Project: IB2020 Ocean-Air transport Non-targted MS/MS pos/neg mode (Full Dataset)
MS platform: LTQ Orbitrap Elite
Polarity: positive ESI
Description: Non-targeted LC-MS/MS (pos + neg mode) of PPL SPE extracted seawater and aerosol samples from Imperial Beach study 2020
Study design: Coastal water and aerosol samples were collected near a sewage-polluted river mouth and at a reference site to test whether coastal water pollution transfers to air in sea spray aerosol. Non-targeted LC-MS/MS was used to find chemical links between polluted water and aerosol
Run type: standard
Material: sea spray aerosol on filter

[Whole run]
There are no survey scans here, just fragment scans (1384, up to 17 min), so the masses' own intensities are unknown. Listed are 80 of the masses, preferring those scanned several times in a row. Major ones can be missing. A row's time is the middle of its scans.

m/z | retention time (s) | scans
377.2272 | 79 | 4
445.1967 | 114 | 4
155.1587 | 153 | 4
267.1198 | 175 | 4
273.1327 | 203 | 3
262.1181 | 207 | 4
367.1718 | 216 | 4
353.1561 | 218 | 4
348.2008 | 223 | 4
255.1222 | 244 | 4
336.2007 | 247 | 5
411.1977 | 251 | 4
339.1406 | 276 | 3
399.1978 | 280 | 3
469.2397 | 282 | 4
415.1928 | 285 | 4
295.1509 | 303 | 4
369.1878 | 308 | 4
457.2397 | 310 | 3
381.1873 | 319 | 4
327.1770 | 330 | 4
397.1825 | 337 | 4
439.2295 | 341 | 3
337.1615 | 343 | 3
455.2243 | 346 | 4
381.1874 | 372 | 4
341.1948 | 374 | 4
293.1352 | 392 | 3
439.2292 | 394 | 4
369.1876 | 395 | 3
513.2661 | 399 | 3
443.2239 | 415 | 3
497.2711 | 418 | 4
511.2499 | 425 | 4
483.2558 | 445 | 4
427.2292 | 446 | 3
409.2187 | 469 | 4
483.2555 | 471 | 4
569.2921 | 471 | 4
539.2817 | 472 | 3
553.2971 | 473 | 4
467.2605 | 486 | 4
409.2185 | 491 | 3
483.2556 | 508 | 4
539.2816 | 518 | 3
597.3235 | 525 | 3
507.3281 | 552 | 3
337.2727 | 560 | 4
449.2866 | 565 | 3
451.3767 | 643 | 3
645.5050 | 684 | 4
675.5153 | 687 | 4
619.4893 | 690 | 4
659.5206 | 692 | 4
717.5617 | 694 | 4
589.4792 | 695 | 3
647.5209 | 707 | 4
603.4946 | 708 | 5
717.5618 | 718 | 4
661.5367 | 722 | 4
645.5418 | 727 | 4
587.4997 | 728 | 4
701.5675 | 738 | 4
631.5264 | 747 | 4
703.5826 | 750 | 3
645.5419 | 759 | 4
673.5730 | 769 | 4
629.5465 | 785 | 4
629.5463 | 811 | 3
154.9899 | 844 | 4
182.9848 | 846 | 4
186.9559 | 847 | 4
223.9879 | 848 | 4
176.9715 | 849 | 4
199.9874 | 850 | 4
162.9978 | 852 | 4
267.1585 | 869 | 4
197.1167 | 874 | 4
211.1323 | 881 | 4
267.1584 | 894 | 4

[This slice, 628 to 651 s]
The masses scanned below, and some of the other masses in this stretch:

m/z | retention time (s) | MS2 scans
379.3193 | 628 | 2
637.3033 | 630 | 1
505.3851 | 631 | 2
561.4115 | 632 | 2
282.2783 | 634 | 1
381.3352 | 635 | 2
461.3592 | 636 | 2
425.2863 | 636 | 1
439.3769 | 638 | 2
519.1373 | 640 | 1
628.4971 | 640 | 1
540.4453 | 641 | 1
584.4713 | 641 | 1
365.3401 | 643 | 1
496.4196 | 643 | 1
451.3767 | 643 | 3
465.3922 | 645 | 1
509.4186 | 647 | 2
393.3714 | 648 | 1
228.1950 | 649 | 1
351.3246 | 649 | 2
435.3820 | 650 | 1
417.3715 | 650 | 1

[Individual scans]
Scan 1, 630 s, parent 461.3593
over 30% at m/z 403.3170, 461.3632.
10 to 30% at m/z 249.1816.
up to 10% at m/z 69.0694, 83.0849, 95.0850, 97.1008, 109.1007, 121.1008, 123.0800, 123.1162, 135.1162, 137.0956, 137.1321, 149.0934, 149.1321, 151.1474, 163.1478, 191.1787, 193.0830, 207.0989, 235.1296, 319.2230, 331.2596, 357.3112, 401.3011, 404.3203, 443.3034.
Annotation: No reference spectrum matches. Ranked ion formulas (unconfirmed): C27H50NaO4+, score 0.18. Small ions: 151.1474 C11H19+, 149.1321 C11H17+, 137.1321 C10H17+, 123.1162 C9H15+, 109.1007 C8H13+, 95.0850 C7H11+.

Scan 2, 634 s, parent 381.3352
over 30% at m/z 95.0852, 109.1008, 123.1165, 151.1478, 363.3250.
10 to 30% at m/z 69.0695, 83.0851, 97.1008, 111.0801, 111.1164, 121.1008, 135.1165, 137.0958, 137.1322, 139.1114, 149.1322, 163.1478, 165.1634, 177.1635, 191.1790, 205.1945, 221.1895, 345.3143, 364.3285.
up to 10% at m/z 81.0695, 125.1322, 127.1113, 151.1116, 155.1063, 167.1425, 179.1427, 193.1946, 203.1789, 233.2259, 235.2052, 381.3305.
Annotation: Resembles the [M+H]+ spectrum of FA 22:1 (m/z 339.3258); the precursor differs by +C2H2O. So [M+H]+ of C24H44O3. Treat the relationship as a lead only.
Peak formulas, by exact mass: 69.0695: C5H9+; 81.0695: C6H9+; 83.0851: C6H11+; 95.0852: C7H11+; 97.1008: C7H13+; 109.1008: C8H13+; 111.0801: C7H11O+; 111.1164: C8H15+; 121.1008: C9H13+; 123.1165: C9H15+; 125.1322: C9H17+; 127.1113: C8H15O+; 135.1165: C10H15+; 137.0958: C9H13O+; 137.1322: C10H17+; 139.1114: C9H15O+; 149.1322: C11H17+; 151.1116: C10H15O+; 151.1478: C11H19+; 155.1063: C9H15O2+; 163.1478: C12H19+; 165.1634: C12H21+; 167.1425: C11H19O+; 177.1635: C13H21+; 179.1427: C12H19O+; 191.1790: C14H23+; 205.1945: C15H25+; 221.1895: C15H25O+; 233.2259: C17H29+; 345.3143: C24H41O+ loss of 2 H2O; 363.3250: C24H43O2+ loss of H2O; 381.3305: precursor

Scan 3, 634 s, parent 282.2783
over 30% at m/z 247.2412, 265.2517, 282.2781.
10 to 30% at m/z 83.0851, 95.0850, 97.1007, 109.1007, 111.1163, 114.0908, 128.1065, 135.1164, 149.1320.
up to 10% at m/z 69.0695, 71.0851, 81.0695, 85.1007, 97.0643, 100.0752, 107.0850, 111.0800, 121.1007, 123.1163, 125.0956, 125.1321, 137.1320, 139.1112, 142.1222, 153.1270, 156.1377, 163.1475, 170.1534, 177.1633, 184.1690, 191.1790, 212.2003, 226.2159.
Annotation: Tentatively the lipid FA 18:1 amide (C18H35NO, [M+H]+).
Peak formulas, by exact mass: 69.0695: C5H9+; 71.0851: C5H11+; 81.0695: C6H9+; 83.0851: C6H11+; 85.1007: C6H13+; 95.0850: C7H11+; 97.0643: C6H9O+; 97.1007: C7H13+; 100.0752: C5H10NO+; 107.0850: C8H11+; 109.1007: C8H13+; 111.0800: C7H11O+; 111.1163: C8H15+; 114.0908: C6H12NO+; 121.1007: C9H13+; 123.1163: C9H15+; 125.0956: C8H13O+; 125.1321: C9H17+; 128.1065: C7H14NO+; 135.1164: C10H15+; 137.1320: C10H17+; 139.1112: C9H15O+; 142.1222: C8H16NO+; 149.1320: C11H17+; 153.1270: C10H17O+; 156.1377: C9H18NO+; 170.1534: C10H20NO+; 184.1690: C11H22NO+ loss of C7H14; 212.2003: C13H26NO+ loss of C5H10; 226.2159: C14H28NO+ loss of C4H8; 247.2412: C18H31+ loss of H2O + NH3; 265.2517: C18H33O+ loss of NH3; 282.2781: precursor

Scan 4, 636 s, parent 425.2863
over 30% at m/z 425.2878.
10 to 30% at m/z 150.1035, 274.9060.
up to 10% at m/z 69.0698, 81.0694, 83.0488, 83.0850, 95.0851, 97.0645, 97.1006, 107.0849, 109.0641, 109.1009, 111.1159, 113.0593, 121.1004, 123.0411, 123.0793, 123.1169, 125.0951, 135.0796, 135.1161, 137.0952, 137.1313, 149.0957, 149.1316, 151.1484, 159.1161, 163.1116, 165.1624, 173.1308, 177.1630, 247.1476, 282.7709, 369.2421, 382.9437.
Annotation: [M+Na]+ of C22H42O6; a weak lead is Span 40, CCCCCCCCCCCCCCCC(=O)OCC(O)C1OCC(O)C1O or something close to it. A better scan would help confirm this.
Peak formulas, by exact mass: 69.0698: C5H9+; 81.0694: C6H9+; 83.0488: C5H7O+; 83.0850: C6H11+; 95.0851: C7H11+; 97.0645: C6H9O+; 97.1006: C7H13+; 107.0849: C8H11+; 109.0641: C7H9O+; 109.1009: C8H13+; 111.1159: C8H15+; 113.0593: C6H9O2+; 121.1004: C9H13+; 123.1169: C9H15+; 125.0951: C8H13O+; 135.0796: C9H11O+; 135.1161: C10H15+; 137.0952: C9H13O+; 137.1313: C10H17+; 149.0957: C10H13O+; 149.1316: C11H17+; 150.1035: C10H14O+•; 151.1484: C11H19+; 159.1161: C12H15+; 163.1116: C11H15O+; 165.1624: C12H21+; 177.1630: C13H21+; 425.2878: precursor

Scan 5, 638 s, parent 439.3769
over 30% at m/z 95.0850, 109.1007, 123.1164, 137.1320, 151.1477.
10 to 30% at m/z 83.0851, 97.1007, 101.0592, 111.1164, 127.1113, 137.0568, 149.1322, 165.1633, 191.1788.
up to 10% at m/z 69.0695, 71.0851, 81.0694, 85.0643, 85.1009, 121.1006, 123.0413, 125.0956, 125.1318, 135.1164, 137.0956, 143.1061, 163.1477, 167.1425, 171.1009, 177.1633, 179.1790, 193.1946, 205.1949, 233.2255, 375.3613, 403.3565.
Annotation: Ion C27H51O4+, likely [M+H]+ of C27H50O4; structure open.
Peak formulas, by exact mass: 69.0695: C5H9+; 71.0851: C5H11+; 81.0694: C6H9+; 83.0851: C6H11+; 95.0850: C7H11+; 97.1007: C7H13+; 101.0592: C5H9O2+; 109.1007: C8H13+; 111.1164: C8H15+; 121.1006: C9H13+; 123.1164: C9H15+; 125.0956: C8H13O+; 125.1318: C9H17+; 127.1113: C8H15O+; 135.1164: C10H15+; 137.1320: C10H17+; 143.1061: C8H15O2+; 149.1322: C11H17+; 151.1477: C11H19+; 163.1477: C12H19+; 165.1633: C12H21+; 167.1425: C11H19O+; 171.1009: C9H15O3+; 177.1633: C13H21+; 179.1790: C13H23+; 191.1788: C14H23+; 193.1946: C14H25+; 205.1949: C15H25+; 233.2255: C17H29+; 375.3613: C26H47O+ loss of CH2O2 + H2O; 403.3565: C27H47O2+ loss of 2 H2O

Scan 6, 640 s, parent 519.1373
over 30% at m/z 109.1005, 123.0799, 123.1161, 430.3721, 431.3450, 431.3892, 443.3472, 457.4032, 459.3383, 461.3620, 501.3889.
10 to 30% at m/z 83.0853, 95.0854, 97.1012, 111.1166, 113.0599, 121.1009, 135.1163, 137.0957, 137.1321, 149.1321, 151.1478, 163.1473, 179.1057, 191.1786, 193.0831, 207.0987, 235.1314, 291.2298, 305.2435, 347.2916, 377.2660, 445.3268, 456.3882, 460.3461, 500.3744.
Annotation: Reads as siloxane background ion. A better scan would help confirm this.

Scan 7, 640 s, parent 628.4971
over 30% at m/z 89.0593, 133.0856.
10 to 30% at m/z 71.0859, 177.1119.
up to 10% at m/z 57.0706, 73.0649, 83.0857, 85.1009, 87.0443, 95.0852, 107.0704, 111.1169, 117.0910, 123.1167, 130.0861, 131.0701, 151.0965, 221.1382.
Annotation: Composition C32H70NO10+; not identified further. Likely class: Organooxygen compounds.
Peak formulas, by exact mass: 71.0859: C5H11+; 85.1009: C6H13+; 87.0443: C4H7O2+; 89.0593: C4H9O2+; 107.0704: C4H11O3+; 111.1169: C8H15+; 117.0910: C6H13O2+; 123.1167: C9H15+; 133.0856: C6H13O3+; 151.0965: C6H15O4+; 177.1119: C8H17O4+

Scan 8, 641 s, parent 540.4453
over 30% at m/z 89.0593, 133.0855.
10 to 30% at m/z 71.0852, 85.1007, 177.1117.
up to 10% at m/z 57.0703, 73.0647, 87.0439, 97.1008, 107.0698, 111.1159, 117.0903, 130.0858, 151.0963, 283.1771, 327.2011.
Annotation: [M+NH4]+ of C28H58O8; a weak lead is CCCCCCCCCCCCCCOCCOCCOCCOCCOCCOCCOCCO or something close to it.
Peak formulas, by exact mass: 57.0703: C4H9+; 71.0852: C5H11+; 85.1007: C6H13+; 87.0439: C4H7O2+; 97.1008: C7H13+; 107.0698: C4H11O3+; 117.0903: C6H13O2+; 151.0963: C6H15O4+; 327.2011: C14H31O8+

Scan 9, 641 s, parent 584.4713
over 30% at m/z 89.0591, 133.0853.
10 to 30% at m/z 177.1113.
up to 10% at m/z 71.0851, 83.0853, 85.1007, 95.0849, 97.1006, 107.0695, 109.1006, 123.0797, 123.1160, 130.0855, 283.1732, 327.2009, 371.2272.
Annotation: [M+NH4]+ of C30H62O9; a weak lead is CCCCCCCCCCCCCCOCCOCCOCCOCCOCCOCCOCCOCCO or something close to it.
Peak formulas, by exact mass: 71.0851: C5H11+; 83.0853: C6H11+; 85.1007: C6H13+; 89.0591: C4H9O2+; 107.0695: C4H11O3+; 109.1006: C8H13+; 123.1160: C9H15+; 133.0853: C6H13O3+; 177.1113: C8H17O4+; 327.2009: C14H31O8+; 371.2272: C16H35O9+

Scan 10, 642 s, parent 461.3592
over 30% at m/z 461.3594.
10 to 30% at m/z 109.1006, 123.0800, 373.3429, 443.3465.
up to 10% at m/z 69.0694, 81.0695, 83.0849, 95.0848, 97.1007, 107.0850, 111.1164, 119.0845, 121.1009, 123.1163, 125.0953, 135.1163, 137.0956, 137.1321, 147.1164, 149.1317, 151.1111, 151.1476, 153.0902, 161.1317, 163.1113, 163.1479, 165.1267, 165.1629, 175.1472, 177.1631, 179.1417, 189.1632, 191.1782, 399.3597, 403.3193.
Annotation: Appears at about the same time as scan 5, and together they fit one molecule, C27H50O4, as [M+H]+ there and [M+Na]+ here. That would make the ion C27H50NaO4+.
Peak formulas, by exact mass: 69.0694: C5H9+; 81.0695: C6H9+; 83.0849: C6H11+; 95.0848: C7H11+; 97.1007: C7H13+; 107.0850: C8H11+; 109.1006: C8H13+; 111.1164: C8H15+; 119.0845: C9H11+; 121.1009: C9H13+; 123.1163: C9H15+; 125.0953: C8H13O+; 135.1163: C10H15+; 137.0956: C9H13O+; 137.1321: C10H17+; 147.1164: C11H15+; 149.1317: C11H17+; 151.1111: C10H15O+; 151.1476: C11H19+; 153.0902: C9H13O2+; 161.1317: C12H17+; 163.1113: C11H15O+; 163.1479: C12H19+; 165.1267: C11H17O+; 165.1629: C12H21+; 175.1472: C13H19+; 177.1631: C13H21+; 179.1417: C12H19O+; 189.1632: C14H21+; 191.1782: C14H23+; 399.3597: C26H48NaO+ loss of CH2O3; 443.3465: C27H48NaO3+ loss of H2O; 461.3594: precursor

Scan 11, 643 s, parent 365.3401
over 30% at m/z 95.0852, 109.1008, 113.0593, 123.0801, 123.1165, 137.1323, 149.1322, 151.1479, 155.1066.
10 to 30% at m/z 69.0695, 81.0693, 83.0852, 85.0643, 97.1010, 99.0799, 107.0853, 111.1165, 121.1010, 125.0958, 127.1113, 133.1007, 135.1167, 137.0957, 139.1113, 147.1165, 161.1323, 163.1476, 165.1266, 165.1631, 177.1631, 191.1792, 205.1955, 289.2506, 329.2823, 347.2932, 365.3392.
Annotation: Tentatively the lipid FA 24:2 (C24H44O2, [M+H]+).
Peak formulas, by exact mass: 69.0695: C5H9+; 81.0693: C6H9+; 83.0852: C6H11+; 85.0643: C5H9O+; 95.0852: C7H11+; 97.1010: C7H13+; 99.0799: C6H11O+; 107.0853: C8H11+; 109.1008: C8H13+; 111.1165: C8H15+; 113.0593: C6H9O2+; 121.1010: C9H13+; 123.1165: C9H15+; 125.0958: C8H13O+; 127.1113: C8H15O+; 133.1007: C10H13+; 135.1167: C10H15+; 137.0957: C9H13O+; 137.1323: C10H17+; 139.1113: C9H15O+; 147.1165: C11H15+; 149.1322: C11H17+; 151.1479: C11H19+; 155.1066: C9H15O2+; 161.1323: C12H17+; 163.1476: C12H19+; 165.1266: C11H17O+; 165.1631: C12H21+; 177.1631: C13H21+; 191.1792: C14H23+; 205.1955: C15H25+; 365.3392: precursor

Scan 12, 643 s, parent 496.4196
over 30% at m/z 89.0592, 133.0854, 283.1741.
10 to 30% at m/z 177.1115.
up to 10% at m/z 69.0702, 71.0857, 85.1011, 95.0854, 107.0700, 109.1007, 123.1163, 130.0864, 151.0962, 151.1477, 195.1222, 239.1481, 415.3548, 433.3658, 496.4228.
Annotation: Ion C26H58NO7+, likely [M+NH4]+ of C26H54O7; structure open.
Peak formulas, by exact mass: 69.0702: C5H9+; 71.0857: C5H11+; 85.1011: C6H13+; 95.0854: C7H11+; 107.0700: C4H11O3+; 109.1007: C8H13+; 123.1163: C9H15+; 151.0962: C6H15O4+; 195.1222: C8H19O5+; 239.1481: C10H23O6+; 283.1741: C12H27O7+; 496.4228: precursor

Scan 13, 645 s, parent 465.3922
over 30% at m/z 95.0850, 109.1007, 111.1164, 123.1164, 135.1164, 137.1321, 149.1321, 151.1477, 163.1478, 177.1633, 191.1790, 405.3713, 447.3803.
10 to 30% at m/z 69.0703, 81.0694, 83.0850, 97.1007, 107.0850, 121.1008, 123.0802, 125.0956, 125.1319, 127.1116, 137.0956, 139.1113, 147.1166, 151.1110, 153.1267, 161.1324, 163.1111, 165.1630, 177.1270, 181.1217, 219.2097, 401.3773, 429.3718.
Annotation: Tentative composition C29H53O4+.
Peak formulas, by exact mass: 69.0703: C5H9+; 81.0694: C6H9+; 83.0850: C6H11+; 95.0850: C7H11+; 97.1007: C7H13+; 107.0850: C8H11+; 109.1007: C8H13+; 111.1164: C8H15+; 121.1008: C9H13+; 123.1164: C9H15+; 125.0956: C8H13O+; 125.1319: C9H17+; 127.1116: C8H15O+; 135.1164: C10H15+; 137.0956: C9H13O+; 137.1321: C10H17+; 139.1113: C9H15O+; 147.1166: C11H15+; 149.1321: C11H17+; 151.1110: C10H15O+; 151.1477: C11H19+; 153.1267: C10H17O+; 161.1324: C12H17+; 163.1111: C11H15O+; 163.1478: C12H19+; 165.1630: C12H21+; 177.1270: C12H17O+; 177.1633: C13H21+; 181.1217: C11H17O2+; 191.1790: C14H23+; 219.2097: C16H27+; 401.3773: C28H49O+ loss of CH2O2 + H2O; 405.3713: C27H49O2+ loss of C2H4O2; 429.3718: C29H49O2+ loss of 2 H2O; 447.3803: C29H51O3+ loss of H2O

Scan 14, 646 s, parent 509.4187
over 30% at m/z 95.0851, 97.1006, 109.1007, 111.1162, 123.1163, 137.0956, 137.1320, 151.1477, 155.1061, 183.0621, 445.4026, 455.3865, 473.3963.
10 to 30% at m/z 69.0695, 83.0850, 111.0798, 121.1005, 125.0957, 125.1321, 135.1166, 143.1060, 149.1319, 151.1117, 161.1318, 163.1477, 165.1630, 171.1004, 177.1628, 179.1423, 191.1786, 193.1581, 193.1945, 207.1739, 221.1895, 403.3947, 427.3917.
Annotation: Tentative composition C31H57O5+.
Peak formulas, by exact mass: 69.0695: C5H9+; 83.0850: C6H11+; 95.0851: C7H11+; 97.1006: C7H13+; 109.1007: C8H13+; 111.0798: C7H11O+; 111.1162: C8H15+; 121.1005: C9H13+; 123.1163: C9H15+; 125.0957: C8H13O+; 125.1321: C9H17+; 135.1166: C10H15+; 137.0956: C9H13O+; 137.1320: C10H17+; 143.1060: C8H15O2+; 149.1319: C11H17+; 151.1117: C10H15O+; 151.1477: C11H19+; 155.1061: C9H15O2+; 161.1318: C12H17+; 163.1477: C12H19+; 165.1630: C12H21+; 171.1004: C9H15O3+; 177.1628: C13H21+; 179.1423: C12H19O+; 191.1786: C14H23+; 193.1581: C13H21O+; 193.1945: C14H25+; 207.1739: C14H23O+; 221.1895: C15H25O+; 403.3947: C28H51O+; 427.3917: C30H51O+; 445.4026: C30H53O2+ loss of CH2O2 + H2O; 455.3865: C31H51O2+ loss of 3 H2O; 473.3963: C31H53O3+ loss of 2 H2O

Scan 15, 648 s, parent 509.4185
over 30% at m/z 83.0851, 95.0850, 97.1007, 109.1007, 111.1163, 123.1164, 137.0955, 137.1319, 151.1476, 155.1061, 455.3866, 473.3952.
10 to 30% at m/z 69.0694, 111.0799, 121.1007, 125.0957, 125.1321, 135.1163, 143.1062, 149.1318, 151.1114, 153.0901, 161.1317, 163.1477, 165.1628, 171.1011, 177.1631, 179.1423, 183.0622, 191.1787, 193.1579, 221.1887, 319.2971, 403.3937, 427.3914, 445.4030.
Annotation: Tentative composition C31H57O5+.
Peak formulas, by exact mass: 69.0694: C5H9+; 83.0851: C6H11+; 95.0850: C7H11+; 97.1007: C7H13+; 109.1007: C8H13+; 111.0799: C7H11O+; 111.1163: C8H15+; 121.1007: C9H13+; 123.1164: C9H15+; 125.0957: C8H13O+; 125.1321: C9H17+; 135.1163: C10H15+; 137.0955: C9H13O+; 137.1319: C10H17+; 143.1062: C8H15O2+; 149.1318: C11H17+; 151.1114: C10H15O+; 151.1476: C11H19+; 153.0901: C9H13O2+; 155.1061: C9H15O2+; 161.1317: C12H17+; 163.1477: C12H19+; 165.1628: C12H21+; 171.1011: C9H15O3+; 177.1631: C13H21+; 179.1423: C12H19O+; 191.1787: C14H23+; 193.1579: C13H21O+; 221.1887: C15H25O+; 319.2971: C22H39O+; 403.3937: C28H51O+; 427.3914: C30H51O+; 445.4030: C30H53O2+ loss of CH2O2 + H2O; 455.3866: C31H51O2+ loss of 3 H2O; 473.3952: C31H53O3+ loss of 2 H2O

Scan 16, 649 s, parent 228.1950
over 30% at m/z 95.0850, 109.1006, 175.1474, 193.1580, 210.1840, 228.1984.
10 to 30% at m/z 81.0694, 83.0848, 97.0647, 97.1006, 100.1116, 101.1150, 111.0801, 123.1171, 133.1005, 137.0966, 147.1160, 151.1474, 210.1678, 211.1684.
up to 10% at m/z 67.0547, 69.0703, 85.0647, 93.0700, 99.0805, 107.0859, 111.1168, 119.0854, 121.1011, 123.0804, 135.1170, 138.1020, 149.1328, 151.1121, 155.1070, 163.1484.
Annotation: Composition C13H26NO2+; not identified further.
Peak formulas, by exact mass: 67.0547: C5H7+; 69.0703: C5H9+; 81.0694: C6H9+; 83.0848: C6H11+; 85.0647: C5H9O+; 93.0700: C7H9+; 95.0850: C7H11+; 97.0647: C6H9O+; 97.1006: C7H13+; 99.0805: C6H11O+; 100.1116: C6H14N+; 109.1006: C8H13+; 111.0801: C7H11O+; 111.1168: C8H15+; 119.0854: C9H11+; 121.1011: C9H13+; 123.1171: C9H15+; 133.1005: C10H13+; 135.1170: C10H15+; 147.1160: C11H15+; 149.1328: C11H17+; 151.1121: C10H15O+; 151.1474: C11H19+ loss of C2H7NO2; 155.1070: C9H15O2+ loss of C4H11N; 163.1484: C12H19+; 175.1474: C13H19+ loss of 2 H2O + NH3; 193.1580: C13H21O+ loss of H2O + NH3; 210.1840: C13H24NO+ loss of H2O; 211.1684: C13H23O2+ loss of NH3

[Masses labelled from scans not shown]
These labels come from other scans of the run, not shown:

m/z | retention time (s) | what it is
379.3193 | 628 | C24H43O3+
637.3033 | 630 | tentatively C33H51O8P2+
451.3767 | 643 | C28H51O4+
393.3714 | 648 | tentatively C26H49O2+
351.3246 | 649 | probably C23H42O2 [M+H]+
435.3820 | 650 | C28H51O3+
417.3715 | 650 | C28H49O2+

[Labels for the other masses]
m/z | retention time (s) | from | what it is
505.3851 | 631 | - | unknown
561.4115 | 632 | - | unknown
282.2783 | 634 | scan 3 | tentatively FA 18:1 amide, C18H35NO [M+H]+, usually a lab contaminant
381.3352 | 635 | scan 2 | probably C24H44O3 [M+H]+
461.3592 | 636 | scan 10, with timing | probably [M+Na]+ of the molecule that gives 439.3769 (C27H50O4)
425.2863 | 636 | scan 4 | tentatively Span 40 or an isomer, C22H42O6 [M+Na]+, usually a lab contaminant
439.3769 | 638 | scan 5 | probably C27H50O4 [M+H]+
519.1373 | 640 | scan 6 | probably a siloxane background ion
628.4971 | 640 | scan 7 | C32H70NO10+
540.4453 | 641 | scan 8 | tentatively CCCCCCCCCCCCCCOCCOCCOCCOCCOCCOCCOCCO or an isomer, C28H58O8 [M+NH4]+, usually a lab contaminant
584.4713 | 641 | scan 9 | tentatively CCCCCCCCCCCCCCOCCOCCOCCOCCOCCOCCOCCOCCO or an isomer, C30H62O9 [M+NH4]+, usually a lab contaminant
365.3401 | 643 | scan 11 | tentatively FA 24:2, C24H44O2 [M+H]+
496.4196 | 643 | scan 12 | probably C26H54O7 [M+NH4]+
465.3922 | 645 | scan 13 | tentatively C29H53O4+
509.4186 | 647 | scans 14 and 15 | tentatively C31H57O5+
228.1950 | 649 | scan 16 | C13H26NO2+

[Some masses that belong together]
- At 638 s, 2 masses probably come from one molecule, C27H50O4: 439.3769 [M+H]+ and 461.3592 [M+Na]+.